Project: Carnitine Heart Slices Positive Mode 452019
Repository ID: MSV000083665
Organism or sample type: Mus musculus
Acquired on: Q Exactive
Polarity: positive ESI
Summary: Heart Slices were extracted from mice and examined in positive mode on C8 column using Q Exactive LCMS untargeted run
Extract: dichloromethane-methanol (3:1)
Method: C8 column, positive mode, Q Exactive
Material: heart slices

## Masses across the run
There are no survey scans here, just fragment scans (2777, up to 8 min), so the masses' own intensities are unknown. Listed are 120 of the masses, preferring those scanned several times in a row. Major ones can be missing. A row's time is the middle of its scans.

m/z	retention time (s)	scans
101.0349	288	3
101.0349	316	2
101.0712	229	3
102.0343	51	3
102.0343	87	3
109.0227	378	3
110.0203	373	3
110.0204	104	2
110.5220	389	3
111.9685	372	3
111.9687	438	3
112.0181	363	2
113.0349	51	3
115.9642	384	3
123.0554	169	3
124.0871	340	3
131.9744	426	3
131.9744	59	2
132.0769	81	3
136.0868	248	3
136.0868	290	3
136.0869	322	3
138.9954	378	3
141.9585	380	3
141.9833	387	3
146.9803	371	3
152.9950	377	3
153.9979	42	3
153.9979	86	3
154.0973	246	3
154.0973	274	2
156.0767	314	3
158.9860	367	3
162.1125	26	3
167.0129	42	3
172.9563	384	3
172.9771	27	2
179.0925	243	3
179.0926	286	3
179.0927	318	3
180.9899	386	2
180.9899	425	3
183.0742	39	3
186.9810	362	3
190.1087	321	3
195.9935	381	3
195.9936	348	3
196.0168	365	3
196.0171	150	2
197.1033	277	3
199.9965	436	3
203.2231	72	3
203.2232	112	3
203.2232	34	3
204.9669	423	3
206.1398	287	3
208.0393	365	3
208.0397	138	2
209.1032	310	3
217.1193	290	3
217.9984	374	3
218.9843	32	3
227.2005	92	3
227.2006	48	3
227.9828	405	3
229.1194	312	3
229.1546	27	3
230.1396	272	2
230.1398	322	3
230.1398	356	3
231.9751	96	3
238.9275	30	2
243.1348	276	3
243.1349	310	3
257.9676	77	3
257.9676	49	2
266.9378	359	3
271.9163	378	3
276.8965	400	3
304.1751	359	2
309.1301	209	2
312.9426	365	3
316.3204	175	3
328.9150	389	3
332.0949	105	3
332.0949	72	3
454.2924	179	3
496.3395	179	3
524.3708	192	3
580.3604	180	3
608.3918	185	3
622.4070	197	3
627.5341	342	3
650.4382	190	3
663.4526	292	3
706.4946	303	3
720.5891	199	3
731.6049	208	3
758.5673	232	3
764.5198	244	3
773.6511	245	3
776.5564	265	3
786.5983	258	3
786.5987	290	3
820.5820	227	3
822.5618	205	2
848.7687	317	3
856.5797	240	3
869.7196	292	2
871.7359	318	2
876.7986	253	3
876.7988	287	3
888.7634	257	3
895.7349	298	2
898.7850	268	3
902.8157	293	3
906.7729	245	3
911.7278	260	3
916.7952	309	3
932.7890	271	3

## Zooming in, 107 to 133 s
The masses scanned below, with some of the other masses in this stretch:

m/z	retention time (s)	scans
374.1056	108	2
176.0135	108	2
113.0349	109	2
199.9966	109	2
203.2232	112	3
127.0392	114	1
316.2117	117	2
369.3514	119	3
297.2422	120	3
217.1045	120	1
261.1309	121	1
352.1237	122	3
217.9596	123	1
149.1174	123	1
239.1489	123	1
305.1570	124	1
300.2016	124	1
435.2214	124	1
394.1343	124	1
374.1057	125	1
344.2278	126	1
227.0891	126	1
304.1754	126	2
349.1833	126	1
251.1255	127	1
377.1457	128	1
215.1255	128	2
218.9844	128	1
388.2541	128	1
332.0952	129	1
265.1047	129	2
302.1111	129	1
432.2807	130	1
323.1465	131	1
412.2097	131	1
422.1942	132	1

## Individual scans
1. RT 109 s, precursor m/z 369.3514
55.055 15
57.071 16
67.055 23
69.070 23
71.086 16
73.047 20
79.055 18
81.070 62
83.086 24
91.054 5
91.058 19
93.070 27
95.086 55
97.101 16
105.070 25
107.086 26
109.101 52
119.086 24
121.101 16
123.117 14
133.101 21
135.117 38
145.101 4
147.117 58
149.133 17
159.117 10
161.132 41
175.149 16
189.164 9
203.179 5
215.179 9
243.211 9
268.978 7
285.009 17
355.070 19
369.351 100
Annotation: Ion formula C27H45+; adduct and structure open.
Peaks:
55.055: C4H7+
57.071: C4H9+
67.055: C5H7+
69.070: C5H9+
71.086: C5H11+
79.055: C6H7+
81.070: C6H9+
83.086: C6H11+
91.054: C7H7+
93.070: C7H9+
95.086: C7H11+
97.101: C7H13+
105.070: C8H9+
107.086: C8H11+
109.101: C8H13+
119.086: C9H11+
121.101: C9H13+
123.117: C9H15+
133.101: C10H13+
135.117: C10H15+
145.101: C11H13+
147.117: C11H15+
149.133: C11H17+
159.117: C12H15+
161.132: C12H17+
175.149: C13H19+ (C14H26 lost)
189.164: C14H21+ (C13H24 lost)
203.179: C15H23+ (C12H22 lost)
215.179: C16H23+ (C11H22 lost)
243.211: C18H27+ (C9H18 lost)
369.351: precursor
Possible structures (probability):
Cholestan-3-One, CC(C)CCCC(C)C1CCC2C3CCC4CC(=O)CCC4(C)C3CCC12C as [M+H-H2O]+ 0.18
5-beta-cholestan-3-beta,6-beta-diol, CC(C)CCCC(C)C1CCC2C3CC(O)C4CC(O)CCC4(C)C3CCC12C as [M+H-2H2O]+ 0.07
5beta-cholestane-3alpha,7alpha-diol, CC(C)CCCC(C)C1CCC2C3C(O)CC4CC(O)CCC4(C)C3CCC12C as [M+H-2H2O]+ 0.06
5alpha-Hydroxycholesterol, CC(C)CCCC(C)C1CCC2C3CCC4(O)CC(O)CCC4(C)C3CCC12C as [M+H-2H2O]+ 0.06
CC(C)CCCC(C)C1CCC2C3CCC4CC(O)CC(O)C4(C)C3CCC12C as [M+H-2H2O]+ 0.05
none of these 0.58

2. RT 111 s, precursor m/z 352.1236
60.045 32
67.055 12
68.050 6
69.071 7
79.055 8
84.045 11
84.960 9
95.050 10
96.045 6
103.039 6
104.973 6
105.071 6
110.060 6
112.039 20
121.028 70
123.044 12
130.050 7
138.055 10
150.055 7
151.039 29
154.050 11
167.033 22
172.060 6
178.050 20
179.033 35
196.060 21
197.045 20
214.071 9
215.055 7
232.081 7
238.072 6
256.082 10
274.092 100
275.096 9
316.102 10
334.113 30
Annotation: Likely formula C13H21NO10 ([M+H]+, ion C13H22NO10+).
Peaks:
60.045: C2H6NO+
67.055: C5H7+
68.050: C4H6N+
69.071: C5H9+
79.055: C6H7+
84.045: C4H6NO+
95.050: C6H7O+
96.045: C5H6NO+
103.039: C4H7O3+
105.071: C8H9+
110.060: C6H8NO+
112.039: C5H6NO2+
121.028: C7H5O2+
123.044: C7H7O2+
130.050: C5H8NO3+
138.055: C7H8NO2+
150.055: C8H8NO2+
151.039: C8H7O3+
154.050: C7H8NO3+ (C6H14O7 lost)
172.060: C7H10NO4+ (C6H12O6 lost)
178.050: C9H8NO3+
179.033: C9H7O4+
214.071: C9H12NO5+ (C4H10O5 lost)
215.055: C9H11O6+ (C4H11NO4 lost)
238.072: C11H12NO5+
256.082: C11H14NO6+
274.092: C11H16NO7+ (C2H6O3 lost)
334.113: C13H20NO9+ (H2O lost)
Possible structures for C13H21NO10 [M+H]+ (probability):
N-Acetyl-9-O-acetylneuraminic acid, CC(=O)NC1C(O)CC(O)(C(=O)O)OC1C(O)C(O)COC(C)=O 0.28
CC(=O)NC1C(OC(C)=O)CC(O)(C(=O)O)OC1C(O)C(O)CO 0.12
7-O-Acetyl-N-acetylneuraminic acid, CC(=O)NC1C(O)CC(O)(C(=O)O)OC1C(OC(C)=O)C(O)CO 0.07
CC(=O)NC1C(O)CC(OC(C)=O)(C(=O)O)OC1C(O)C(O)CO 0.04
CC(=O)N(C(C)=O)C1C(O)CC(O)(C(=O)O)OC1C(O)C(O)CO 0.03
none of these 0.46

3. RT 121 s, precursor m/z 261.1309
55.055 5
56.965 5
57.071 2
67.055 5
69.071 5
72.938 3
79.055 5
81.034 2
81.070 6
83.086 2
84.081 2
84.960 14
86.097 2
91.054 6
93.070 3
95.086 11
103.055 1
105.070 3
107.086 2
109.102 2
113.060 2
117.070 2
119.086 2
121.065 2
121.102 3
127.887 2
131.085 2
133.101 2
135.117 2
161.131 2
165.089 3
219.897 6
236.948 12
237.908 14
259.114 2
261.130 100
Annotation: By mass alone: 135.117 C10H15+, 133.101 C10H13+, 131.085 C10H11+, 121.102 C9H13+, 119.086 C9H11+, 117.070 C9H9+, 109.102 C8H13+, 107.086 C8H11+, 105.070 C8H9+, 103.055 C8H7+, 95.086 C7H11+, 93.070 C7H9+, 91.054 C7H7+, 86.097 C5H12N+, 84.081 C5H10N+, 83.086 C6H11+, 81.070 C6H9+, 81.034 C5H5O+, 79.055 C6H7+, 69.071 C5H9+, 67.055 C5H7+, 57.071 C4H9+, 55.055 C4H7+. Possible markers: 91.054 (benzyl or tropylium), 86.097 (leucine or isoleucine immonium), 84.081 (lysine or pipecolate immonium).

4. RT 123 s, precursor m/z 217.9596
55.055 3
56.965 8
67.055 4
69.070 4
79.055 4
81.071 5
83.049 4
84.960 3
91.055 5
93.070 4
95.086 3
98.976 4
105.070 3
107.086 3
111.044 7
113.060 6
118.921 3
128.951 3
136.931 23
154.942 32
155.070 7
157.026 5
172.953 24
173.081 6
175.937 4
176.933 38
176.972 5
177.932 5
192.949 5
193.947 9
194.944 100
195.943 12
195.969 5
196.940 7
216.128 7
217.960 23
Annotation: Reads as inorganic or metal-containing ion.

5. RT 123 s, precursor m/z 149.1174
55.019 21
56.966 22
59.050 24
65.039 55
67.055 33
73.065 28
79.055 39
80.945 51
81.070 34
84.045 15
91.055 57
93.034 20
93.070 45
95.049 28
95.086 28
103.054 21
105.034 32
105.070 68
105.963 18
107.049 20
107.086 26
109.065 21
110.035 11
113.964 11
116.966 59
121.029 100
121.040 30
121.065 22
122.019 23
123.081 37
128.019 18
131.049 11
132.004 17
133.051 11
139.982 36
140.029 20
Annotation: Ion formula probably C7H17O3+. This spectrum alone may not be enough to confirm it.

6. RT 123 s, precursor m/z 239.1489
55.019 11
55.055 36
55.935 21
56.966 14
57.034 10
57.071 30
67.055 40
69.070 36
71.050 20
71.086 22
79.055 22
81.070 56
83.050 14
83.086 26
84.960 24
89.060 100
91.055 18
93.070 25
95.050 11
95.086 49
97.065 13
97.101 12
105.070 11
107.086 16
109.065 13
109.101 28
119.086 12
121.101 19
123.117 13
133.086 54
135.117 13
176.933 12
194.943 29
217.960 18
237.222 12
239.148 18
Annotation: Ion formula probably C10H23O6+.
Peaks:
55.019: C3H3O+
55.055: C4H7+
57.034: C3H5O+
57.071: C4H9+ (C6H14O6 lost)
67.055: C5H7+
69.070: C5H9+
71.050: C4H7O+
71.086: C5H11+ (C5H12O6 lost)
79.055: C6H7+
81.070: C6H9+
83.050: C5H7O+
83.086: C6H11+
89.060: C4H9O2+ (C6H14O4 lost)
91.055: C7H7+
93.070: C7H9+
95.050: C6H7O+
95.086: C7H11+
97.065: C6H9O+
97.101: C7H13+
105.070: C8H9+
107.086: C8H11+
109.065: C7H9O+
109.101: C8H13+
119.086: C9H11+
121.101: C9H13+
123.117: C9H15+
133.086: C6H13O3+ (C4H10O3 lost)
239.148: precursor

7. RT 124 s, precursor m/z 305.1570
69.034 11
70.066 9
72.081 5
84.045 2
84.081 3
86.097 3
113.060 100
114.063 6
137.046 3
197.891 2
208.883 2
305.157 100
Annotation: [M+Na]+ of C12H26O7, probably Hexaethylene glycol, OCCOCCOCCOCCOCCOCCO. Another ion of the same compound would help confirm this.
Peaks:
69.034: C4H5O+
113.060: C6H9O2+
305.157: precursor

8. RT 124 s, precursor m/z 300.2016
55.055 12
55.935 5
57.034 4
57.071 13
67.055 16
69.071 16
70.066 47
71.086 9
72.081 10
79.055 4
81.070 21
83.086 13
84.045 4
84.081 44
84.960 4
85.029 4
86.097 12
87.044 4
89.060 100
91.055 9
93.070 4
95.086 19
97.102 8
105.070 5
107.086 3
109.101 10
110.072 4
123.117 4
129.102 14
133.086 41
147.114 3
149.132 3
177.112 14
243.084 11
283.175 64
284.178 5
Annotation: Comes out with scan 7, and together they fit one molecule, C12H26O7, as [M+Na]+ there and [M+NH4]+ here. That would make the ion C12H30NO7+.
Peaks:
55.055: C4H7+
57.034: C3H5O+
57.071: C4H9+
67.055: C5H7+
69.071: C5H9+
71.086: C5H11+
79.055: C6H7+
81.070: C6H9+
83.086: C6H11+
85.029: C4H5O2+
89.060: C4H9O2+
91.055: C7H7+
93.070: C7H9+
95.086: C7H11+
97.102: C7H13+
105.070: C8H9+
109.101: C8H13+
123.117: C9H15+
133.086: C6H13O3+
283.175: C12H27O7+ (NH3 lost)

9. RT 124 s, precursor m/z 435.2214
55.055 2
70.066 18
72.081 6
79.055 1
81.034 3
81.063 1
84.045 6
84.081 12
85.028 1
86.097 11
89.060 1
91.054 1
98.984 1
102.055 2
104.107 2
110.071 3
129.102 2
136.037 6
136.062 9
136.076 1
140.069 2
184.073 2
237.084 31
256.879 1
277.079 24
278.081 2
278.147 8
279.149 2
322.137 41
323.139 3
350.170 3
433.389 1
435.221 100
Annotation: By mass alone: 136.062 C5H6N5+, 129.102 C6H13N2O+, 110.071 C5H8N3+, 86.097 C5H12N+, 84.081 C5H10N+, 84.045 C4H6NO+, 81.034 C5H5O+, 72.081 C4H10N+, 70.066 C4H8N+. Possible markers: 136.062 (protonated adenine), 84.081 (lysine or pipecolate immonium), 70.066 (proline immonium).

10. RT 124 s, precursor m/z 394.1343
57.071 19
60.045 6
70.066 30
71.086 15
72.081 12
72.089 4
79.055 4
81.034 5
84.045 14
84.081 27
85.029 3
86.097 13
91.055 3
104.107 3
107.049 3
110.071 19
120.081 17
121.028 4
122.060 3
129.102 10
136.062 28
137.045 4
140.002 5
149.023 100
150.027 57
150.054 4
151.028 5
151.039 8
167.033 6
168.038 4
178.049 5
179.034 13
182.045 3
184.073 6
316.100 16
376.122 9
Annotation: Likely formula C15H23NO11 ([M+H]+, ion C15H24NO11+). A better scan would help confirm this.
Peaks:
57.071: C4H9+
60.045: C2H6NO+
70.066: C4H8N+
71.086: C5H11+
72.081: C4H10N+
81.034: C5H5O+
84.045: C4H6NO+
84.081: C5H10N+
86.097: C5H12N+
120.081: C8H10N+
136.062: C4H10NO4+
149.023: C8H5O3+
150.054: C8H8NO2+
151.039: C8H7O3+
167.033: C8H7O4+
178.049: C9H8NO3+
179.034: C9H7O4+

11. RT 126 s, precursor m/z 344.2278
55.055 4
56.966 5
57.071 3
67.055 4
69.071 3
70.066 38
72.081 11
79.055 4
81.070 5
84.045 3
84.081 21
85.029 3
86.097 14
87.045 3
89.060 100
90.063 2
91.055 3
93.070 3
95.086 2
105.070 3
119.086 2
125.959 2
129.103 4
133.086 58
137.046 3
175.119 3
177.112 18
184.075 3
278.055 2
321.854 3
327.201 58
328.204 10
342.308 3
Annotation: Ion formula C14H34NO8+; adduct and structure open. Likely class: Organooxygen compounds. A better scan would help confirm this.
Peaks:
55.055: C4H7+
67.055: C5H7+
81.070: C6H9+
89.060: C4H9O2+
133.086: C6H13O3+
177.112: C8H17O4+
327.201: C14H31O8+ (NH3 lost)

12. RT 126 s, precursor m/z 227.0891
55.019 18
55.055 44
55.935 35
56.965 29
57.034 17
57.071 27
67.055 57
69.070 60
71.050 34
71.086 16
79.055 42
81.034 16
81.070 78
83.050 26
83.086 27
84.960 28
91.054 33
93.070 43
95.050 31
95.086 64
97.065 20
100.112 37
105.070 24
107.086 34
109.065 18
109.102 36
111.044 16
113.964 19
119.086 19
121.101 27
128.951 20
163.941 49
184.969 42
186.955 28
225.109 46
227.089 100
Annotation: By mass alone: 97.065 C6H9O+, 95.086 C7H11+, 91.054 C7H7+, 83.086 C6H11+, 83.050 C5H7O+, 81.070 C6H9+, 71.086 C5H11+, 71.050 C4H7O+, 69.070 C5H9+, 67.055 C5H7+, 57.071 C4H9+, 57.034 C3H5O+, 55.055 C4H7+, 55.019 C3H3O+. Possible markers: 91.054 (benzyl or tropylium).

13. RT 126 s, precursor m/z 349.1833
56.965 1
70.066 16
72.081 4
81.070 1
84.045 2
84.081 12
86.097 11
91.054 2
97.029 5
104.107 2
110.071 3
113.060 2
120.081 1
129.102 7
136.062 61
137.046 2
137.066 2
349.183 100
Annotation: By mass alone: 110.071 C5H8N3+, 97.029 C5H5O2+, 86.097 C5H12N+, 84.081 C5H10N+, 72.081 C4H10N+, 70.066 C4H8N+. Possible markers: 86.097 (leucine or isoleucine immonium), 84.081 (lysine or pipecolate immonium), 70.066 (proline immonium).

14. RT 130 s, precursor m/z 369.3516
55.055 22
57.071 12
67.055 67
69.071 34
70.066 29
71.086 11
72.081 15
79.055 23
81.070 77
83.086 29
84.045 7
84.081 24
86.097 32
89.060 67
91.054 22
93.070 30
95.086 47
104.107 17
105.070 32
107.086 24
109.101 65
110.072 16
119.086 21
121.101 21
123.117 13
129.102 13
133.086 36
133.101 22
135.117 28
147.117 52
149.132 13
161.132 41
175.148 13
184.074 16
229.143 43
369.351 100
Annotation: By mass alone: 149.132 C11H17+, 147.117 C11H15+, 135.117 C10H15+, 133.086 C6H13O3+, 123.117 C9H15+, 121.101 C9H13+, 119.086 C9H11+, 110.072 C5H8N3+, 109.101 C8H13+, 107.086 C8H11+, 105.070 C8H9+, 104.107 C5H14NO+, 95.086 C7H11+, 93.070 C7H9+, 91.054 C7H7+, 89.060 C4H9O2+, 86.097 C5H12N+, 84.081 C5H10N+, 84.045 C4H6NO+, 83.086 C6H11+, 81.070 C6H9+, 79.055 C6H7+, 72.081 C4H10N+, 71.086 C5H11+, 70.066 C4H8N+, 69.071 C5H9+, 67.055 C5H7+, 57.071 C4H9+, 55.055 C4H7+. Possible markers: 133.086 (polyethylene glycol unit), 110.072 (histidine immonium), 104.107 (choline).

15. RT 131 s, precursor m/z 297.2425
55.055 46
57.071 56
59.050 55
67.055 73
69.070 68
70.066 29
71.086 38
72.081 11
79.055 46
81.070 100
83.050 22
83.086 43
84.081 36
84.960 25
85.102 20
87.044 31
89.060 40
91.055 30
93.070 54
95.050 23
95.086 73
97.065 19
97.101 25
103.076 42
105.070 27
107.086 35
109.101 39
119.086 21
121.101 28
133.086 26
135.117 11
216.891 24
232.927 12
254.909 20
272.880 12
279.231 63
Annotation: By mass alone: 135.117 C10H15+, 133.086 C6H13O3+, 121.101 C9H13+, 109.101 C8H13+, 107.086 C8H11+, 103.076 C5H11O2+, 97.101 C7H13+, 97.065 C6H9O+, 95.086 C7H11+, 95.050 C6H7O+, 93.070 C7H9+, 91.055 C7H7+, 89.060 C4H9O2+, 87.044 C4H7O2+, 85.102 C6H13+, 84.081 C5H10N+, 83.086 C6H11+, 83.050 C5H7O+, 81.070 C6H9+, 79.055 C6H7+, 72.081 C4H10N+, 71.086 C5H11+, 70.066 C4H8N+, 69.070 C5H9+, 67.055 C5H7+, 59.050 C3H7O+, 57.071 C4H9+, 55.055 C4H7+. Possible markers: 133.086 (polyethylene glycol unit), 91.055 (benzyl or tropylium), 89.060 (polyethylene glycol unit).

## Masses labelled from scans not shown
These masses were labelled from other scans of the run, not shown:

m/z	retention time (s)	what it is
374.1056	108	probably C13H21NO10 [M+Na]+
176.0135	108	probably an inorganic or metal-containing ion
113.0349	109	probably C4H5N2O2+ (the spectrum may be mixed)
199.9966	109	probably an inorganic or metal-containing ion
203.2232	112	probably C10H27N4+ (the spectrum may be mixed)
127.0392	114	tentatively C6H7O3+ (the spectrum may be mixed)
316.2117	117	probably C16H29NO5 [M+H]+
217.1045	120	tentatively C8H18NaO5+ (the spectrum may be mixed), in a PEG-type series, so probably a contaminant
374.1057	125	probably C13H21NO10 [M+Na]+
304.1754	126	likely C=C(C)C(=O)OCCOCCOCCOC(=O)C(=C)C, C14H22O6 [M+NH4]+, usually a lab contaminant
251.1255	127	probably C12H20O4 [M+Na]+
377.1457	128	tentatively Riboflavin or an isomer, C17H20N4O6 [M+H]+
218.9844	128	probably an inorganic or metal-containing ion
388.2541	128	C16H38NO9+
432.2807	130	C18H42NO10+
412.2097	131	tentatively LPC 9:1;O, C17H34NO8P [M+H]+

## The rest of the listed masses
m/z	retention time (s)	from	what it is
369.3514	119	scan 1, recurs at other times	C27H45+ (perhaps background, or a peak's tail)
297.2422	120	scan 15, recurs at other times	unknown (perhaps background, or a peak's tail)
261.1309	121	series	probably an ethoxylated polymer, in a series with steps of C2H4O
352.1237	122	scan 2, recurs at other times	probably C13H21NO10 [M+H]+ (perhaps background, or a peak's tail)
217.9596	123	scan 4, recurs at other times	probably an inorganic or metal-containing ion (perhaps background, or a peak's tail)
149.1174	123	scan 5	tentatively C7H17O3+
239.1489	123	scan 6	tentatively C10H23O6+
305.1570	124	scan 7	likely Hexaethylene glycol, C12H26O7 [M+Na]+, usually a lab contaminant
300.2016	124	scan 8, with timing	probably [M+NH4]+ of the molecule that gives 305.1570 (likely Hexaethylene glycol), usually a lab contaminant
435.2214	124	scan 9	unknown
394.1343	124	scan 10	probably C15H23NO11 [M+H]+
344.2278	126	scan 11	probably C14H34NO8+
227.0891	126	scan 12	unknown
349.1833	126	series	probably an ethoxylated polymer, in a series with steps of C2H4O
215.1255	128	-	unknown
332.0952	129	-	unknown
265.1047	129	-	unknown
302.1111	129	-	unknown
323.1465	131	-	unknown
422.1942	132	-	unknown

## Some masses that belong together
- At 124 s, 2 masses probably come from one molecule, likely Hexaethylene glycol (C12H26O7), usually a lab contaminant: 305.1570 [M+Na]+ and 300.2016 [M+NH4]+.